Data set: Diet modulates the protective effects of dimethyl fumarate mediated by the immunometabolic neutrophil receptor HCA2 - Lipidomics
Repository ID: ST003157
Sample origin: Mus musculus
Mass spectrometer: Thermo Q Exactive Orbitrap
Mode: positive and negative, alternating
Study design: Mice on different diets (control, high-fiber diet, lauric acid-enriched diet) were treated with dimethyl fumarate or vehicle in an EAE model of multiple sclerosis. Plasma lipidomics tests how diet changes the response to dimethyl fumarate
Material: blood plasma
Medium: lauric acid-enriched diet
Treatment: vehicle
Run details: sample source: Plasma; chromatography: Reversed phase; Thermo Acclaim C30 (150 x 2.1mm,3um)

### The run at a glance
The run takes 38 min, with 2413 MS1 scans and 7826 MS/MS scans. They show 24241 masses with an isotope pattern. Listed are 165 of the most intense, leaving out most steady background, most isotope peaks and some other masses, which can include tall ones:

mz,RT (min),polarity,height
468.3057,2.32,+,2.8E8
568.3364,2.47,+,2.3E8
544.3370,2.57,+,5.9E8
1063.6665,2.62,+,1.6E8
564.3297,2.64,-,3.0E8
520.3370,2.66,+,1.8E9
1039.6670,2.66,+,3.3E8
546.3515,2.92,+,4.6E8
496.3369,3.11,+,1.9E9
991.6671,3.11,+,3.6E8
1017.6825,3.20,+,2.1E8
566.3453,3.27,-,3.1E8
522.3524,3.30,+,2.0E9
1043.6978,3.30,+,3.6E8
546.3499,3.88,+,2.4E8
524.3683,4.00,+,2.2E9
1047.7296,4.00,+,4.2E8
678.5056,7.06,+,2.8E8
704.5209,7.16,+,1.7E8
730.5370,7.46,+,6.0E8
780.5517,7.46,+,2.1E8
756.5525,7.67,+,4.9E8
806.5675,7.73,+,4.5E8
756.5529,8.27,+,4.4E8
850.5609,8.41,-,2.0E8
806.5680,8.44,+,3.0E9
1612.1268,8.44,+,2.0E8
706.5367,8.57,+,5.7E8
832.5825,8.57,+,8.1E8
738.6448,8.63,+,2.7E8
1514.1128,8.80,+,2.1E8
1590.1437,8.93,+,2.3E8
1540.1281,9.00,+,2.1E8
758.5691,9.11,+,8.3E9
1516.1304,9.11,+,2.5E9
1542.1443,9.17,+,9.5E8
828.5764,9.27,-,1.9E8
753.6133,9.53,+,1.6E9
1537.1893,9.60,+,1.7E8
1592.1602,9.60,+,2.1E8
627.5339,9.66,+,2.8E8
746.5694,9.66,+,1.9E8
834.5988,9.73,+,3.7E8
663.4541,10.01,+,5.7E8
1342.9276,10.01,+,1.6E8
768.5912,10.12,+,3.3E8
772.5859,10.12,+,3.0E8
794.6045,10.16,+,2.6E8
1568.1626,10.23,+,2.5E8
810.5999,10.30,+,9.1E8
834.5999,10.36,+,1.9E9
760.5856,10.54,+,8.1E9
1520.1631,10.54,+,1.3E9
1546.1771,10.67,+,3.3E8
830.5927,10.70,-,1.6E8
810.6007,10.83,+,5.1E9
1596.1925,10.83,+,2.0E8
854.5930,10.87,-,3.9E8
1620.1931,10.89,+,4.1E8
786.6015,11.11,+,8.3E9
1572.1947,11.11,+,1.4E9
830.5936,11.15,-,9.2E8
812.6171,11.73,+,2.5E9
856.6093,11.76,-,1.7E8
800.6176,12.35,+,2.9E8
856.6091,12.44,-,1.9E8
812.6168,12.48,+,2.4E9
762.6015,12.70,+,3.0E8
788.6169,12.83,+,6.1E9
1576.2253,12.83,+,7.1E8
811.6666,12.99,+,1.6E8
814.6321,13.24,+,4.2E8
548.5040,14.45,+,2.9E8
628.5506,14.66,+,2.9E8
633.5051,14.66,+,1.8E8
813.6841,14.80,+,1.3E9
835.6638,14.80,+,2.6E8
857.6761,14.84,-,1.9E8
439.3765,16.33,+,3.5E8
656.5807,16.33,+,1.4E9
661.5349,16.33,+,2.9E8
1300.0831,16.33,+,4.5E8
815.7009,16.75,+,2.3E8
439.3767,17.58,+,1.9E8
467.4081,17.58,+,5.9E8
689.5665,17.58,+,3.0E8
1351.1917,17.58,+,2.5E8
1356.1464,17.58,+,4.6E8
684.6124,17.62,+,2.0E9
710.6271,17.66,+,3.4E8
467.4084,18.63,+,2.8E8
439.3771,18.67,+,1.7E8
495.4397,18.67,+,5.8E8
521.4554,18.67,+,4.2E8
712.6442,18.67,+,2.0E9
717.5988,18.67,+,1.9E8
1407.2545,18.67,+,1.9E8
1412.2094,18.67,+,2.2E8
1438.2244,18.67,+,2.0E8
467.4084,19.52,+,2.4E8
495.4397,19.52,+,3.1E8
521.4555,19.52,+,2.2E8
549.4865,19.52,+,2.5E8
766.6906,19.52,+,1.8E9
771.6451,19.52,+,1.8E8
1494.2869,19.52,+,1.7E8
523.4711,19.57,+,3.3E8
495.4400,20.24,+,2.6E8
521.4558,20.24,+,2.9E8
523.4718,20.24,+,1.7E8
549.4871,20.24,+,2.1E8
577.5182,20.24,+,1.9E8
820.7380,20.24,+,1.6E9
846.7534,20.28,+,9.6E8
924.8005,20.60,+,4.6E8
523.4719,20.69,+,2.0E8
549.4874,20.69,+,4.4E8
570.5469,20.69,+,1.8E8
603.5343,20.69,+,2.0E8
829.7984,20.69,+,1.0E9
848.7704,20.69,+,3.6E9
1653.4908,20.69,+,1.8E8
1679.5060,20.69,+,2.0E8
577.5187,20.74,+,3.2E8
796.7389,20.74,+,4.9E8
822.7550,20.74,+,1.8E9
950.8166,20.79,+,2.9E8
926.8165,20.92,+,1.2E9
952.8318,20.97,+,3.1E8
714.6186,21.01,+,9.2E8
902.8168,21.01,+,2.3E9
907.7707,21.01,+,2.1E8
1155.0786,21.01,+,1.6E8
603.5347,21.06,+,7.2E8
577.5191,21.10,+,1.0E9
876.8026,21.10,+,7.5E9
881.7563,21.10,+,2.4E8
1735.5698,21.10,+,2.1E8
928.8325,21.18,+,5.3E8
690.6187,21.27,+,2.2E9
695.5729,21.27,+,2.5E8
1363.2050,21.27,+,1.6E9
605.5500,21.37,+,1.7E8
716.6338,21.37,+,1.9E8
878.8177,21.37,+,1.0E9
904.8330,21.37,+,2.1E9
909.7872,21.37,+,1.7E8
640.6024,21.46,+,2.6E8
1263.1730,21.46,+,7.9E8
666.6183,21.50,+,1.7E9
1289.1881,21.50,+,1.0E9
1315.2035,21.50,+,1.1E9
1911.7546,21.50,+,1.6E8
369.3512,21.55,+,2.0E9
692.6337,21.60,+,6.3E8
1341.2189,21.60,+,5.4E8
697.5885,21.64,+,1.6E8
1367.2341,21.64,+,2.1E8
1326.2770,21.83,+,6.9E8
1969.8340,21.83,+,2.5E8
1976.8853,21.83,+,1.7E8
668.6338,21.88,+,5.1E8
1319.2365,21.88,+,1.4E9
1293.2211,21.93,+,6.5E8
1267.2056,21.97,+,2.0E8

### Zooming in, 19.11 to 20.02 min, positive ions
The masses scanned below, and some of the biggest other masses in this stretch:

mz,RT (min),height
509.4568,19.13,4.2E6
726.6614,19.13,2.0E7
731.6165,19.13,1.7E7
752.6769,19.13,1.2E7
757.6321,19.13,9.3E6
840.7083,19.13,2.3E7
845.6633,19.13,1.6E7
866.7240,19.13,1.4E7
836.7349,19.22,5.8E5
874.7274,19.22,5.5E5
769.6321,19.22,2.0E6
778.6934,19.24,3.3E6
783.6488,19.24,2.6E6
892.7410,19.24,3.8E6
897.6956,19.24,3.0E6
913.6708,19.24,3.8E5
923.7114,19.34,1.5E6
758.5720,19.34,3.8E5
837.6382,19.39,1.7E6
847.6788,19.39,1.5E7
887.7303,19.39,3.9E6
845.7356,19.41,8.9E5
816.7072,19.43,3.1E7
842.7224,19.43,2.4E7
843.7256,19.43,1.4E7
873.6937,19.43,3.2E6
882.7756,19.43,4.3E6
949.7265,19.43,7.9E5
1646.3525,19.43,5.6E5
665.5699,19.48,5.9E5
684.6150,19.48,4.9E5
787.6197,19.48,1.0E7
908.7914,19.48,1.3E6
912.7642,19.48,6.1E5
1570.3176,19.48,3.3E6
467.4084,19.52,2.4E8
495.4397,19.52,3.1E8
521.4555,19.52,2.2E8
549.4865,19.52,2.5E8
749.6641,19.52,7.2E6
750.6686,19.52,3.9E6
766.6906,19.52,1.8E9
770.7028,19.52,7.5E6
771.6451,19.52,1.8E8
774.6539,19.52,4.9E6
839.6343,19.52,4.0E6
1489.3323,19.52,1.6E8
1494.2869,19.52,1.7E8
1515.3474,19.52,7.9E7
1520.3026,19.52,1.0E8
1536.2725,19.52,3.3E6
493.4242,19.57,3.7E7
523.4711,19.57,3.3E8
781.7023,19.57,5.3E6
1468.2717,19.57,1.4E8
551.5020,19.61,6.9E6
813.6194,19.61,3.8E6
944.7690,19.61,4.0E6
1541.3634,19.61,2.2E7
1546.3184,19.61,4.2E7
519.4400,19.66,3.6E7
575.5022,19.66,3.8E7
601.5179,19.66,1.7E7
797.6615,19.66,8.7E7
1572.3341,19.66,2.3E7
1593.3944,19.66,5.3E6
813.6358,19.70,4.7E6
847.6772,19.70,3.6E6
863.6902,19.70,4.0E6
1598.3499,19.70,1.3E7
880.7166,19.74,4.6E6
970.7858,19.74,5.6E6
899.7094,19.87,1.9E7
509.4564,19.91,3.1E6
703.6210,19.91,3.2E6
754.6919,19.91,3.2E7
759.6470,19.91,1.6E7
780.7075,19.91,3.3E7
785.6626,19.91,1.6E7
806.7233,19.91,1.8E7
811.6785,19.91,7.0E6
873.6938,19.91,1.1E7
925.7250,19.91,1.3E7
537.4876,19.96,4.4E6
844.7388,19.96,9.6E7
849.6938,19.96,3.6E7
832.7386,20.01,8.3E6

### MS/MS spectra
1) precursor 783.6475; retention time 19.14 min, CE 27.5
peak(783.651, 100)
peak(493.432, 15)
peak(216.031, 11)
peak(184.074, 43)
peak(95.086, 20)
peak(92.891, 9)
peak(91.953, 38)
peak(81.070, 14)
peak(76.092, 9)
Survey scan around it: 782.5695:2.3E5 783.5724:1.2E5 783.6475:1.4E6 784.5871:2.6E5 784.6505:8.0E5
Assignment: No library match. Formula: undetermined. Small ions: 95.086 C7H11+, 81.070 C6H9+.

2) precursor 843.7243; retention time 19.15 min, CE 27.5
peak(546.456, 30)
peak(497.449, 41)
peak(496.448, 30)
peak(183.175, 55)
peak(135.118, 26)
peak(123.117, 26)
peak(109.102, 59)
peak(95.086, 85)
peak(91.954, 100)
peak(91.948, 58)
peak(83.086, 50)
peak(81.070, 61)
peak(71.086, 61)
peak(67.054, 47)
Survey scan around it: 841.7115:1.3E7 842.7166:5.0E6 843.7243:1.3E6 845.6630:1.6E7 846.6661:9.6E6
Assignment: Ion formula probably C53H96NO6+. The selected precursor is its M+1 isotope peak. Estimated probability 0.81.

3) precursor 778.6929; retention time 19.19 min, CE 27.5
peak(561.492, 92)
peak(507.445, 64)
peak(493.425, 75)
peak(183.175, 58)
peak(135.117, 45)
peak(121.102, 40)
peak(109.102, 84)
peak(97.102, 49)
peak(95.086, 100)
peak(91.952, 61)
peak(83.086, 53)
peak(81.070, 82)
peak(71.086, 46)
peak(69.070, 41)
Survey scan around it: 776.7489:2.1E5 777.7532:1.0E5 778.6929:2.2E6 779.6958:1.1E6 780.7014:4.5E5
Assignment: Lipid: TG 45:2 (C48H88O6, [M+NH4]+).
Annotated peaks:
- 561.492 = C36H65O4+
- 507.445 = C32H59O4+
- 493.425 = C31H57O4+
- 183.175 = C12H23O+
- 135.117 = C10H15+
- 121.102 = C9H13+
- 109.102 = C8H13+
- 97.102 = C7H13+
- 95.086 = C7H11+
- 83.086 = C6H11+
- 81.070 = C6H9+
- 71.086 = C5H11+
- 69.070 = C5H9+

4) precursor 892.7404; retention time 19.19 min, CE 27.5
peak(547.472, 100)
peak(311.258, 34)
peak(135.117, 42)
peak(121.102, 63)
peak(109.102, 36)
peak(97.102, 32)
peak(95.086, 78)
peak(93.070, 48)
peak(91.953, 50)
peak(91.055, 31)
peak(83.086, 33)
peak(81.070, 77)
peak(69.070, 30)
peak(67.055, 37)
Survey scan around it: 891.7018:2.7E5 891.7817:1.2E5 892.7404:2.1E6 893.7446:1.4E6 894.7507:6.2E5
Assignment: Lipid: TG 54:8 (C57H94O6, [M+NH4]+). Sum composition; the individual chains are not resolved.
Annotated peaks:
- 547.472 = C35H63O4+
- 311.258 = C19H35O3+
- 135.117 = C10H15+
- 121.102 = C9H13+
- 109.102 = C8H13+
- 97.102 = C7H13+
- 95.086 = C7H11+
- 93.070 = C7H9+
- 91.055 = C7H7+
- 83.086 = C6H11+
- 81.070 = C6H9+
- 69.070 = C5H9+
- 67.055 = C5H7+

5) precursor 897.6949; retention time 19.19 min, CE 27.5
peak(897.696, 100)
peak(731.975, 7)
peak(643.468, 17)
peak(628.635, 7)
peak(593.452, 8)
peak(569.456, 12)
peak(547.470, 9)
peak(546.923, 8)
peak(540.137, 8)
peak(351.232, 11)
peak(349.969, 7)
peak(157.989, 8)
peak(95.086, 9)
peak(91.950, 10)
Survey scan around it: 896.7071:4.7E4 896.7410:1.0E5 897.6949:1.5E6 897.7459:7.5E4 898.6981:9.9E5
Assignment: Elutes with scan 4, and together they fit one molecule, C57H94O6, as [M+NH4]+ there and [M+Na]+ here. That would make the ion C57H94NaO6+.
Annotated peaks:
- 897.696 = precursor
- 643.468 = C41H64NaO4+
- 593.452 = C37H62NaO4+
- 95.086 = C7H11+

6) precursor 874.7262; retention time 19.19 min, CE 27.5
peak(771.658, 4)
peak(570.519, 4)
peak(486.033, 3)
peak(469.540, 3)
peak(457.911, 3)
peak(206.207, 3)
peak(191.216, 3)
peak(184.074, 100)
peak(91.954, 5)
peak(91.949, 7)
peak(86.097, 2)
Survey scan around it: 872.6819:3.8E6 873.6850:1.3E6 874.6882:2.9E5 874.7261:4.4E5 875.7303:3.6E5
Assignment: [M+H]+ of PC 42:0, C50H100NO8P (rule-based lipid annotation). Sum composition; the individual chains are not resolved.
Annotated peaks:
- 184.074 = C5H15NO4P+

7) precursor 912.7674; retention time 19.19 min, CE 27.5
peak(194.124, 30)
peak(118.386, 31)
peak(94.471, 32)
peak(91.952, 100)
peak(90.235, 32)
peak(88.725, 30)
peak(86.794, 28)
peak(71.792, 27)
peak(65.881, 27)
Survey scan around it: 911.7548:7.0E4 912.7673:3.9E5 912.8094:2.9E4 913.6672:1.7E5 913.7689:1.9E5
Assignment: Ion formula probably C57H102NO7+. A better scan would help confirm this. Much of the strong signal is not assigned to this ion.

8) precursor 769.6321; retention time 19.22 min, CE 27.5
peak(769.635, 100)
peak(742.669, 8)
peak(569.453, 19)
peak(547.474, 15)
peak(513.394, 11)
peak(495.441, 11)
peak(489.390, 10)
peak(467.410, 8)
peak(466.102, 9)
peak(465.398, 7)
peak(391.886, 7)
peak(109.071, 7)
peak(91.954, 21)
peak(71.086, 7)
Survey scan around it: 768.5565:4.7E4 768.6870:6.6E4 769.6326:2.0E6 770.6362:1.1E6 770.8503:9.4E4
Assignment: The ion is C47H86NaO6+. This ion alone may not settle the call. Estimated probability 0.95.
Annotated peaks:
- 769.635 = precursor
- 569.453 = C35H62NaO4+
- 513.394 = C31H54NaO4+
- 489.390 = C29H54NaO4+
- 465.398 = C29H53O4+
- 71.086 = C5H11+

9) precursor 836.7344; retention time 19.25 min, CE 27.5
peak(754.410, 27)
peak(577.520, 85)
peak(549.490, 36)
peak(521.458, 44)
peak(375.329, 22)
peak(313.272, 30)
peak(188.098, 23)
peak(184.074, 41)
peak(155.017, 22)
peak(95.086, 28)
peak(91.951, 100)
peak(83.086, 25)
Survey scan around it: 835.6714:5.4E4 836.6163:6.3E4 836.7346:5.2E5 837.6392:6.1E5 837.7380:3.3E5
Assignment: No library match. Formula: undetermined. Small ions: 95.086 C7H11+, 83.086 C6H11+.

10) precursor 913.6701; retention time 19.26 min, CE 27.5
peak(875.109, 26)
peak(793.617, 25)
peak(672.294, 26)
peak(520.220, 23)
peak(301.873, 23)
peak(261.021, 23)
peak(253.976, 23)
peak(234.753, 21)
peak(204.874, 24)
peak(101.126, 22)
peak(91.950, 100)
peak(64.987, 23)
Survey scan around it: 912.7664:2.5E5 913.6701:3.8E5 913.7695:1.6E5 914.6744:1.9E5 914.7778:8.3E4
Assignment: Comes out with scan 4, and the two masses fit one molecule, C57H94O6, as [M+NH4]+ there and [M+K]+ here. So this ion is probably C57H94KO6+.

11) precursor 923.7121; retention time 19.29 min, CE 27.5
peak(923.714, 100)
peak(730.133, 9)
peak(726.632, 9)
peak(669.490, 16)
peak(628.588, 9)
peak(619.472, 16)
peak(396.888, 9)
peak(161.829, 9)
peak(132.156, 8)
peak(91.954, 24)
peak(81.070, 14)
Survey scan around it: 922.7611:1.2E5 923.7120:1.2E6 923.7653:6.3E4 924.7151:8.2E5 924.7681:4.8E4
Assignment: Ion formula probably C59H96NaO6+. A better scan would help confirm this. Estimated probability 0.85.
Annotated peaks:
- 923.714 = precursor
- 81.070 = C6H9+

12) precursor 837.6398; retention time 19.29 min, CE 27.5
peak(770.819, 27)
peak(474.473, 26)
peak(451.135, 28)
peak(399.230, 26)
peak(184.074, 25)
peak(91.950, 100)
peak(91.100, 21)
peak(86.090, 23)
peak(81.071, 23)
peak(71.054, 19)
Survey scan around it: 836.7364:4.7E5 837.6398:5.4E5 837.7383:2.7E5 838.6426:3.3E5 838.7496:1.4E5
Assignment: Ion formula probably C51H90KO6+. This ion alone may not settle the call. Much of the strong signal is not assigned to this ion.

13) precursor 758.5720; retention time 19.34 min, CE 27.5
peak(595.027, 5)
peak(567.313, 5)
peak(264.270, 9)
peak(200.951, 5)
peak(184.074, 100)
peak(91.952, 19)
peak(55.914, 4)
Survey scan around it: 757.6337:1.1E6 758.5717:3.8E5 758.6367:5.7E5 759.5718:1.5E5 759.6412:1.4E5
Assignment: C42H81NO8P+; most likely C42H80NO8P as [M+H]+. No structure assigned. Estimated probability 0.96.
Annotated peaks:
- 264.270 = C18H34N+
- 184.074 = C5H15NO4P+

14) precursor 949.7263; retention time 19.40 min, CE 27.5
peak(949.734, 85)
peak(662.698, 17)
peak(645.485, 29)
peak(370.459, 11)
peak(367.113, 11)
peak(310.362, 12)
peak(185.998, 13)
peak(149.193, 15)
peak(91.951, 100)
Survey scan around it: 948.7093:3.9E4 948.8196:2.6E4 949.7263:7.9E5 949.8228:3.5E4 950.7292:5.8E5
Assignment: Ion formula probably C61H98NaO6+. A better scan would help confirm this.

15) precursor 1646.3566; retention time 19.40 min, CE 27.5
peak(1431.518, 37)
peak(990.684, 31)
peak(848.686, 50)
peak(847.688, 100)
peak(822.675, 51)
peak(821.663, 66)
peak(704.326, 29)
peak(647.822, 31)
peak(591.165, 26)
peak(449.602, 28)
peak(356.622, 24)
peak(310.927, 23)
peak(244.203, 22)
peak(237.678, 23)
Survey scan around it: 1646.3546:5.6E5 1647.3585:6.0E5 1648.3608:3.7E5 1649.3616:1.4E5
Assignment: Ion formula probably C106H181O12+. This ion alone may not settle the call. Much of the strong signal is not assigned to this ion.

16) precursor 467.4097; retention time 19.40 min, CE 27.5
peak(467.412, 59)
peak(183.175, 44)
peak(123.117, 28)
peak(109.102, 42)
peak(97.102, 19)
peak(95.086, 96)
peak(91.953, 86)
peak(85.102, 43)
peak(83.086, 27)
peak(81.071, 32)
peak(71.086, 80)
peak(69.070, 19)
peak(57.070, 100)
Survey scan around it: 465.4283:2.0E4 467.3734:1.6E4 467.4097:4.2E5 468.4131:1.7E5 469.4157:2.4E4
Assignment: Ion formula probably C29H55O4+. May be an in-source fragment. Estimated probability 0.79.
Annotated peaks:
- 467.412 = precursor
- 183.175 = C12H23O+
- 123.117 = C9H15+
- 109.102 = C8H13+
- 97.102 = C7H13+
- 95.086 = C7H11+
- 85.102 = C6H13+
- 83.086 = C6H11+
- 81.071 = C6H9+
- 71.086 = C5H11+
- 69.070 = C5H9+
- 57.070 = C4H9+

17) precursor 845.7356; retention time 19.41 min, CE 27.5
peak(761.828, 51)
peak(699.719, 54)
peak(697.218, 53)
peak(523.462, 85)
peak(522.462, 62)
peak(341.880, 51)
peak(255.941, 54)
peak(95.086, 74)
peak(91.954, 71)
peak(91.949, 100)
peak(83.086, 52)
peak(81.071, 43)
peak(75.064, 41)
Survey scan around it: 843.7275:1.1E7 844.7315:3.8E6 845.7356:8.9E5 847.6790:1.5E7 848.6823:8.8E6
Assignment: Ion formula probably C52H97N2O6+. This ion alone may not settle the call.

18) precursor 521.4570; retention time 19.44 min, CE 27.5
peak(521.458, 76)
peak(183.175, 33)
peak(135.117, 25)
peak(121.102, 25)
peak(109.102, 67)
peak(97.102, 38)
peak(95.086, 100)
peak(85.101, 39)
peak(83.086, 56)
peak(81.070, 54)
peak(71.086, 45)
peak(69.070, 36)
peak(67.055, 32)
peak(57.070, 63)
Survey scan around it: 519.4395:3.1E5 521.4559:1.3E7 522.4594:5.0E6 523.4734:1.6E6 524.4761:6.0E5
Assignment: C33H61O4+; most likely C33H62O5 as [M+H-H2O]+. No structure assigned. Estimated probability 0.91.
Annotated peaks:
- 521.458 = precursor
- 183.175 = C12H23O+
- 135.117 = C10H15+
- 121.102 = C9H13+
- 109.102 = C8H13+
- 97.102 = C7H13+
- 95.086 = C7H11+
- 85.101 = C6H13+
- 83.086 = C6H11+
- 81.070 = C6H9+
- 71.086 = C5H11+
- 69.070 = C5H9+
- 67.055 = C5H7+
- 57.070 = C4H9+

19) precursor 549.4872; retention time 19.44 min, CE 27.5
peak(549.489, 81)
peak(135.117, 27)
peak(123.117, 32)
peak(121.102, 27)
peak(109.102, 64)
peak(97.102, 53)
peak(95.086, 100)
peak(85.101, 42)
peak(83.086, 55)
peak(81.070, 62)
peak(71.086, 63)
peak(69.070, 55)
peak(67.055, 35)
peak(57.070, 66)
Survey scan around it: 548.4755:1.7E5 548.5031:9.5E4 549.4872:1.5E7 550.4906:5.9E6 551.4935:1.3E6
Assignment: C35H65O4+; most likely C35H66O5 as [M+H-H2O]+. No structure assigned. Estimated probability 0.97.
Annotated peaks:
- 549.489 = precursor
- 135.117 = C10H15+
- 123.117 = C9H15+
- 121.102 = C9H13+
- 109.102 = C8H13+
- 97.102 = C7H13+
- 95.086 = C7H11+
- 85.101 = C6H13+
- 83.086 = C6H11+
- 81.070 = C6H9+
- 71.086 = C5H11+
- 69.070 = C5H9+
- 67.055 = C5H7+
- 57.070 = C4H9+

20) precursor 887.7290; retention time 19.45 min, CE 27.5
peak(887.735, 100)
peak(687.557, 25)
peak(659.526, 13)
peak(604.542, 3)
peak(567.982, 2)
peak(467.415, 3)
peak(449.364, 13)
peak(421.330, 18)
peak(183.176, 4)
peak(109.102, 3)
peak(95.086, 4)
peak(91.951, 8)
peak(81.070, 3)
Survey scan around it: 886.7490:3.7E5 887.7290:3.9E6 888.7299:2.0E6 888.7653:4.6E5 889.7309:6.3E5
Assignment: C53H100NaO8+; most likely C53H100O8 as [M+Na]+. No structure assigned. This ion alone may not settle the call. Estimated probability 0.80.
Annotated peaks:
- 887.735 = precursor
- 687.557 = C41H76NaO6+
- 659.526 = C39H72NaO6+
- 467.415 = C29H55O4+
- 183.176 = C12H23O+
- 109.102 = C8H13+
- 95.086 = C7H11+
- 81.070 = C6H9+

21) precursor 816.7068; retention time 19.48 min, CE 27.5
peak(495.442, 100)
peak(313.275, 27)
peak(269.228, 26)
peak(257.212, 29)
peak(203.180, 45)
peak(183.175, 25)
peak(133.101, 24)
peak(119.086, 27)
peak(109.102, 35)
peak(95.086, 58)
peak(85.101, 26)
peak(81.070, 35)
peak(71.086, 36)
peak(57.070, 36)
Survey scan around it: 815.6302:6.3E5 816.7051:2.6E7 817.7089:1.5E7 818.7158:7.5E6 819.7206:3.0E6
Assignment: triacylglycerol; TG 48:4; C51H90O6; [M+NH4]+. Only the total of carbons and double bonds is known.
Annotated peaks:
- 495.442 = C31H59O4+
- 313.275 = C19H37O3+
- 269.228 = C20H29+
- 257.212 = C15H29O3+
- 203.180 = C15H23+
- 183.175 = C12H23O+
- 133.101 = C10H13+
- 119.086 = C9H11+
- 109.102 = C8H13+
- 95.086 = C7H11+
- 85.101 = C6H13+
- 81.070 = C6H9+
- 71.086 = C5H11+
- 57.070 = C4H9+

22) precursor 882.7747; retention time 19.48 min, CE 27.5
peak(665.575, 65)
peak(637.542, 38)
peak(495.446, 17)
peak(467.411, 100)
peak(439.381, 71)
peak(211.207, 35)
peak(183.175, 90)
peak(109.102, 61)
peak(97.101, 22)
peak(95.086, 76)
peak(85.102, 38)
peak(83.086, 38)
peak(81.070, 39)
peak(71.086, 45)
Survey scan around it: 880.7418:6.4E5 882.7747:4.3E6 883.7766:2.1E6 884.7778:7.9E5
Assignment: Comes out with scan 20, and the two masses fit one molecule, C53H100O8, as [M+Na]+ there and [M+NH4]+ here. That would make the ion C53H104NO8+.
Structure candidates for C53H100O8 [M+NH4]+, most likely first:
- CCCCCCCCCCCC(=O)OCC(COC(=O)CCCCCCCCCCC)(COC(=O)CCCCCCCCCCC)COC(=O)CCCCCCCCCCC (0.27)
- CCCCCCCCCC(C)C(=O)OCC(COC(=O)C(C)CCCCCCCCC)(COC(=O)C(C)CCCCCCCCC)COC(=O)C(C)CCCCCCCCC (0.06)
- something else (0.67)
Annotated peaks:
- 665.575 = C41H77O6+
- 637.542 = C39H73O6+
- 495.446 = C31H59O4+
- 467.411 = C29H55O4+
- 439.381 = C27H51O4+
- 211.207 = C14H27O+
- 183.175 = C12H23O+
- 109.102 = C8H13+
- 97.101 = C7H13+
- 95.086 = C7H11+
- 85.102 = C6H13+
- 83.086 = C6H11+
- 81.070 = C6H9+
- 71.086 = C5H11+

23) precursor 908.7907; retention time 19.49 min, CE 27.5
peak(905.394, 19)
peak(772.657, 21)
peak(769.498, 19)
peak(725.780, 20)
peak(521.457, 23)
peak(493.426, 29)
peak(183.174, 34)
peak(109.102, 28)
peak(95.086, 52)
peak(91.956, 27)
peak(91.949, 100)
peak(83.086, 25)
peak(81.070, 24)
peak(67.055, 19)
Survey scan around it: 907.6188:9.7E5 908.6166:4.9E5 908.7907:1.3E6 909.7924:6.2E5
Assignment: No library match. Formula: undetermined. Small ions: 109.102 C8H13+, 95.086 C7H11+, 83.086 C6H11+, 81.070 C6H9+, 67.055 C5H7+.

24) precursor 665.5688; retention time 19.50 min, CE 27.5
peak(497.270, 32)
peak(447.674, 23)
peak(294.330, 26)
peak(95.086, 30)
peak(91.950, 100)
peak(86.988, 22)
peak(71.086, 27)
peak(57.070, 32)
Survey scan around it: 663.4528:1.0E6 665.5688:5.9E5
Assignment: Ion formula probably C41H77O6+. A better scan would help confirm this. Much of the strong signal is not assigned to this ion.

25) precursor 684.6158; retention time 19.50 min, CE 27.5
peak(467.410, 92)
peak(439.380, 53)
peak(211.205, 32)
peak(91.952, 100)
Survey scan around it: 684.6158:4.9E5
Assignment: The ion is C41H82NO6+. Estimated probability 0.97. Likely class: Glycerolipids.
Annotated peaks:
- 467.410 = C29H55O4+
- 439.380 = C27H51O4+
- 211.205 = C14H27O+

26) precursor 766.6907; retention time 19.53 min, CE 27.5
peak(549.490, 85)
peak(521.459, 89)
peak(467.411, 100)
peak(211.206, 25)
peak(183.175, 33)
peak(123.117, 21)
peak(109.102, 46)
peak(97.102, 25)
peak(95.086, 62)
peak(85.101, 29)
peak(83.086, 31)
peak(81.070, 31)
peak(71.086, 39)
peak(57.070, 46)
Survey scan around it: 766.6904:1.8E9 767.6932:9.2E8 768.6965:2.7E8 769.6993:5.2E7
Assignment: Level 3: TG 44:1 | C47H88O6 | [M+NH4]+. Sum composition; the individual chains are not resolved.
Annotated peaks:
- 549.490 = C35H65O4+
- 521.459 = C33H61O4+
- 467.411 = C29H55O4+
- 211.206 = C14H27O+
- 183.175 = C12H23O+
- 123.117 = C9H15+
- 109.102 = C8H13+
- 97.102 = C7H13+
- 95.086 = C7H11+
- 85.101 = C6H13+
- 83.086 = C6H11+
- 81.070 = C6H9+
- 71.086 = C5H11+
- 57.070 = C4H9+

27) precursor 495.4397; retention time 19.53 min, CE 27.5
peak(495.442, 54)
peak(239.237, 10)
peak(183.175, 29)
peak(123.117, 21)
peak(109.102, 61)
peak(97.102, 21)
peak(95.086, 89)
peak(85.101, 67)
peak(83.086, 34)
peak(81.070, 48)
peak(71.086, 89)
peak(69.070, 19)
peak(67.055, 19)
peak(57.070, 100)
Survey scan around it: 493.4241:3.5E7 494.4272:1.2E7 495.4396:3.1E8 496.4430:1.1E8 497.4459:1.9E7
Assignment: The ion is C31H59O4+. Estimated probability 1.00. Likely class: Glycerolipids. May be an in-source fragment.
Annotated peaks:
- 495.442 = precursor
- 239.237 = C16H31O+
- 183.175 = C12H23O+
- 123.117 = C9H15+
- 109.102 = C8H13+
- 97.102 = C7H13+
- 95.086 = C7H11+
- 85.101 = C6H13+
- 83.086 = C6H11+
- 81.070 = C6H9+
- 71.086 = C5H11+
- 69.070 = C5H9+
- 67.055 = C5H7+
- 57.070 = C4H9+

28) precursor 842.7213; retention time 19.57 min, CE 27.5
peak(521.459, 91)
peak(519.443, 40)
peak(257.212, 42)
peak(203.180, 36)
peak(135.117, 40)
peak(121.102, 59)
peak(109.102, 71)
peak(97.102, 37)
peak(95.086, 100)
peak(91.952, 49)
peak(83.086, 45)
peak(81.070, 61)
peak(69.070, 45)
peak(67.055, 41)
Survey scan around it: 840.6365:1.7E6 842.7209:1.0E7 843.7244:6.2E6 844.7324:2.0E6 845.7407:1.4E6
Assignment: Ion formula probably C53H96NO6+.
Annotated peaks:
- 521.459 = C33H61O4+
- 519.443 = C33H59O4+
- 257.212 = C15H29O3+
- 203.180 = C15H23+
- 135.117 = C10H15+
- 121.102 = C9H13+
- 109.102 = C8H13+
- 97.102 = C7H13+
- 95.086 = C7H11+
- 83.086 = C6H11+
- 81.070 = C6H9+
- 69.070 = C5H9+
- 67.055 = C5H7+

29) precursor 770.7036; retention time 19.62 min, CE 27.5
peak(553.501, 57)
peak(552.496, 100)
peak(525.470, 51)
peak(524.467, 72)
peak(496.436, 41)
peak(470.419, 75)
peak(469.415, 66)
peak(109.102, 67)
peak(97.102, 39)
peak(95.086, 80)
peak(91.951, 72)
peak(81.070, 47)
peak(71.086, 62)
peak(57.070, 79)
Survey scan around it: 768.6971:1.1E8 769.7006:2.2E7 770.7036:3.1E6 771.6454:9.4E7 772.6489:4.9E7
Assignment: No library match. Formula: undetermined. Small ions: 109.102 C8H13+, 97.102 C7H13+, 95.086 C7H11+, 81.070 C6H9+, 71.086 C5H11+, 57.070 C4H9+.

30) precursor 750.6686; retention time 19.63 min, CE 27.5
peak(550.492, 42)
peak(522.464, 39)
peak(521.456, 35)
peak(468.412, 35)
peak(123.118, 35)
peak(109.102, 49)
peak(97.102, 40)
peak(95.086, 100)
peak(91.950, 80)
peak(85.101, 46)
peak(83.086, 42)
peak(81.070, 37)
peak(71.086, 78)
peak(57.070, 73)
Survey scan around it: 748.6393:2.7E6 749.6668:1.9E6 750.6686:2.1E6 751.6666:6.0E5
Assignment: Ion formula probably C47H89O6+.

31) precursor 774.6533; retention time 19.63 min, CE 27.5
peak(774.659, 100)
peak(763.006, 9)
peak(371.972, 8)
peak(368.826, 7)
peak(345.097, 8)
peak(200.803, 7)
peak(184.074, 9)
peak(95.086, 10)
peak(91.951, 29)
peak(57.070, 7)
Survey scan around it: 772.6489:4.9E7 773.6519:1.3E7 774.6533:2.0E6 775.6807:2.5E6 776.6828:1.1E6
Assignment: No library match. Formula: undetermined. Small ions: 95.086 C7H11+, 57.070 C4H9+.

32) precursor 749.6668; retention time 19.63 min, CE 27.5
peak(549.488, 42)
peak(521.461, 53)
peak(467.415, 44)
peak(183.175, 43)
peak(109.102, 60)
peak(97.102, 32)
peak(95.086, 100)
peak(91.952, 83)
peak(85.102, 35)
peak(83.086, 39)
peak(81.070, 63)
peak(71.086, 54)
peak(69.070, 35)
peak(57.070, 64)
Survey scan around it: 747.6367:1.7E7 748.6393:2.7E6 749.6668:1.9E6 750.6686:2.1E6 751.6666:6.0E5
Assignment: Comes out with scan 26, and the two masses fit one molecule, C47H88O6, as [M+NH4]+ there and [M+H]+ here. Without that clue: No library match. Formula: undetermined. Small ions: 109.102 C8H13+, 97.102 C7H13+, 95.086 C7H11+, 85.102 C6H13+, 83.086 C6H11+, 81.070 C6H9+, 71.086 C5H11+, 69.070 C5H9+, 57.070 C4H9+.

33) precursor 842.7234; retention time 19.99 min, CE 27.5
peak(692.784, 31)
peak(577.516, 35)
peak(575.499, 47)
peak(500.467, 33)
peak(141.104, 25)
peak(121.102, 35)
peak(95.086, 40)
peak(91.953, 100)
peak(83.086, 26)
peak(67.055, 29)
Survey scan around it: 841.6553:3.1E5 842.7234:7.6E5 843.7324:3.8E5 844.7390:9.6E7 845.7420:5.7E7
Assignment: Ion formula probably C53H96NO6+.

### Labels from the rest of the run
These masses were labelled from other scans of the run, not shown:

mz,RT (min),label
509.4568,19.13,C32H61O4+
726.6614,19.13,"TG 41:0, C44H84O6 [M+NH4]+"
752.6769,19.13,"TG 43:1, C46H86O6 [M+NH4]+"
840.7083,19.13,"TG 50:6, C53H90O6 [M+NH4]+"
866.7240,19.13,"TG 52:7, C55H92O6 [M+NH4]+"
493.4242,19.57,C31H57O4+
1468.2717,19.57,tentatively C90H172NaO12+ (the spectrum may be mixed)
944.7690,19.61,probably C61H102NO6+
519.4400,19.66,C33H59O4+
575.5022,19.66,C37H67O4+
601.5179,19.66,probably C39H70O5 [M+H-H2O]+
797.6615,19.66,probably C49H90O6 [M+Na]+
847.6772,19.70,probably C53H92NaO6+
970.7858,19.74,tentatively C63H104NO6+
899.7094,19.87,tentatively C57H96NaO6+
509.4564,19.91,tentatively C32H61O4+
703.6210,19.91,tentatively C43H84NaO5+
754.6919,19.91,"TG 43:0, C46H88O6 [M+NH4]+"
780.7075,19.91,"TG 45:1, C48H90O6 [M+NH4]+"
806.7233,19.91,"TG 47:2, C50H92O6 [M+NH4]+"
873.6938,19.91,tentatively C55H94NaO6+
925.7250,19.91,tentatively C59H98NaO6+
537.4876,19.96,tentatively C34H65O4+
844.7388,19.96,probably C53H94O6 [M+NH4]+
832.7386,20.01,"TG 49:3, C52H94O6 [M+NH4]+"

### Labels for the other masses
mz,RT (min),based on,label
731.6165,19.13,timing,probably [M+Na]+ of the molecule that gives 726.6614 (TG 41:0)
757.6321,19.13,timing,probably [M+Na]+ of the molecule that gives 752.6769 (TG 43:1)
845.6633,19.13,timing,probably [M+Na]+ of the molecule that gives 840.7083 (TG 50:6)
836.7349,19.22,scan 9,not assigned
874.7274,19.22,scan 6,"PC 42:0, C50H100NO8P [M+H]+"
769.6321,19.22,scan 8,probably C47H86NaO6+
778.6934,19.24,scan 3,"TG 45:2, C48H88O6 [M+NH4]+"
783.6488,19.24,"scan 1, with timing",probably [M+Na]+ of the molecule that gives 778.6934 (TG 45:2)
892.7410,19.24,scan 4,"TG 54:8, C57H94O6 [M+NH4]+"
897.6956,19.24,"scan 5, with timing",probably [M+Na]+ of the molecule that gives 892.7410 (TG 54:8)
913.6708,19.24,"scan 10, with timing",probably [M+K]+ of the molecule that gives 892.7410 (TG 54:8)
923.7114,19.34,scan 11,tentatively C59H96NaO6+
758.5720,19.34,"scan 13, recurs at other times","probably C42H80NO8P [M+H]+ (perhaps background, or a peak's tail)"
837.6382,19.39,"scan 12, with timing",probably [M+K]+ of the molecule that gives 816.7072 (TG 48:4)
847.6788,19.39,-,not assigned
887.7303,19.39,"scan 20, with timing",probably [M+Na]+ of the molecule that gives 882.7756 (C53H100O8)
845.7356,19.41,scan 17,tentatively C52H97N2O6+
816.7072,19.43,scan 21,"TG 48:4, C51H90O6 [M+NH4]+"
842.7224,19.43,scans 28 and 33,tentatively C53H96NO6+
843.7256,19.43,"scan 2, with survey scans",probably an isotope peak of 842.7224
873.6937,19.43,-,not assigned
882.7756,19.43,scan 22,probably C53H100O8 [M+NH4]+
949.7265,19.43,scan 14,tentatively C61H98NaO6+
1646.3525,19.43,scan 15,tentatively C106H181O12+ (the spectrum may be mixed)
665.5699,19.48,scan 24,tentatively C41H77O6+ (the spectrum may be mixed)
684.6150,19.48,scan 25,C41H82NO6+
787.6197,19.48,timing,probably [M+K]+ of the molecule that gives 766.6906 (TG 44:1)
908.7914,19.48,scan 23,not assigned
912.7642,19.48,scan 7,tentatively C57H102NO7+ (the spectrum may be mixed)
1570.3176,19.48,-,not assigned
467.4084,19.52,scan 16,tentatively C29H55O4+
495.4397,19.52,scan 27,C31H59O4+
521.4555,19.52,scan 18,probably C33H62O5 [M+H-H2O]+
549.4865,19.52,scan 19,probably C35H66O5 [M+H-H2O]+
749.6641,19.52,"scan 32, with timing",probably [M+H]+ of the molecule that gives 766.6906 (TG 44:1)
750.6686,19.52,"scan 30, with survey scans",probably an isotope peak of 749.6641
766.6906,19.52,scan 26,"TG 44:1, C47H88O6 [M+NH4]+"
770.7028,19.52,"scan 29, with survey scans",probably an isotope peak of 766.6906
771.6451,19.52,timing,probably [M+Na]+ of the molecule that gives 766.6906 (TG 44:1)
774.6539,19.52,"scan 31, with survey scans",probably an isotope peak of 771.6451
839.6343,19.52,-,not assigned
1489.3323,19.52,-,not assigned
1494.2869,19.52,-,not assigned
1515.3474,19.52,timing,probably [2M+NH4]+ of the molecule that gives 766.6906 (TG 44:1)
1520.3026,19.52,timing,probably [2M+Na]+ of the molecule that gives 766.6906 (TG 44:1)
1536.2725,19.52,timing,probably [2M+K]+ of the molecule that gives 766.6906 (TG 44:1)
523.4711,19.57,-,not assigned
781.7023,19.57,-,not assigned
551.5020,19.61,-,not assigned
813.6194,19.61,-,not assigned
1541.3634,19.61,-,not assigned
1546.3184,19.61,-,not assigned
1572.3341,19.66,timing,probably [2M+Na]+ of the molecule that gives 797.6615 (C49H90O6)
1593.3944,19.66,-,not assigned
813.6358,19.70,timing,probably [M+K]+ of the molecule that gives 797.6615 (C49H90O6)
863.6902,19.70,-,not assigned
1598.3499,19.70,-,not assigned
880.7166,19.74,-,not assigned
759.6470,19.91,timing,probably [M+Na]+ of the molecule that gives 754.6919 (TG 43:0)
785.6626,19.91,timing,probably [M+Na]+ of the molecule that gives 780.7075 (TG 45:1)
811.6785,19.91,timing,probably [M+Na]+ of the molecule that gives 806.7233 (TG 47:2)
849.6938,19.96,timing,probably [M+Na]+ of the molecule that gives 844.7388 (C53H94O6)

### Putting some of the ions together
- At 19.13 min, 2 masses probably come from one molecule, TG 50:6 (C53H90O6): 840.7083 [M+NH4]+ and 845.6633 [M+Na]+.
- At 19.13 min, 2 masses probably come from one molecule, TG 41:0 (C44H84O6): 726.6614 [M+NH4]+ and 731.6165 [M+Na]+.
- At 19.13 min, 2 masses probably come from one molecule, TG 43:1 (C46H86O6): 752.6769 [M+NH4]+ and 757.6321 [M+Na]+.
- At 19.24 min, 3 masses probably come from one molecule, TG 54:8 (C57H94O6): 892.7410 [M+NH4]+, 897.6956 [M+Na]+ and 913.6708 [M+K]+.
- At 19.24 min, 2 masses probably come from one molecule, TG 45:2 (C48H88O6): 778.6934 [M+NH4]+ and 783.6488 [M+Na]+.
- At 19.43 min, 2 masses probably come from one molecule, TG 48:4 (C51H90O6): 816.7072 [M+NH4]+ and 837.6382 [M+K]+.
- At 19.43 min, 2 masses probably come from one molecule, C53H100O8: 882.7756 [M+NH4]+ and 887.7303 [M+Na]+.
- At 19.52 min, 7 masses probably come from one molecule, TG 44:1 (C47H88O6): 766.6906 [M+NH4]+, 749.6641 [M+H]+, 771.6451 [M+Na]+, 787.6197 [M+K]+, 1520.3026 [2M+Na]+, 1515.3474 [2M+NH4]+ and 1536.2725 [2M+K]+.
- At 19.66 min, 3 masses probably come from one molecule, C49H90O6: 797.6615 [M+Na]+, 813.6358 [M+K]+ and 1572.3341 [2M+Na]+.
- At 19.91 min, 2 masses probably come from one molecule, TG 45:1 (C48H90O6): 780.7075 [M+NH4]+ and 785.6626 [M+Na]+.
- At 19.91 min, 2 masses probably come from one molecule, TG 43:0 (C46H88O6): 754.6919 [M+NH4]+ and 759.6470 [M+Na]+.
- At 19.91 min, 2 masses probably come from one molecule, TG 47:2 (C50H92O6): 806.7233 [M+NH4]+ and 811.6785 [M+Na]+.
- At 19.96 min, 2 masses probably come from one molecule, C53H94O6: 844.7388 [M+NH4]+ and 849.6938 [M+Na]+.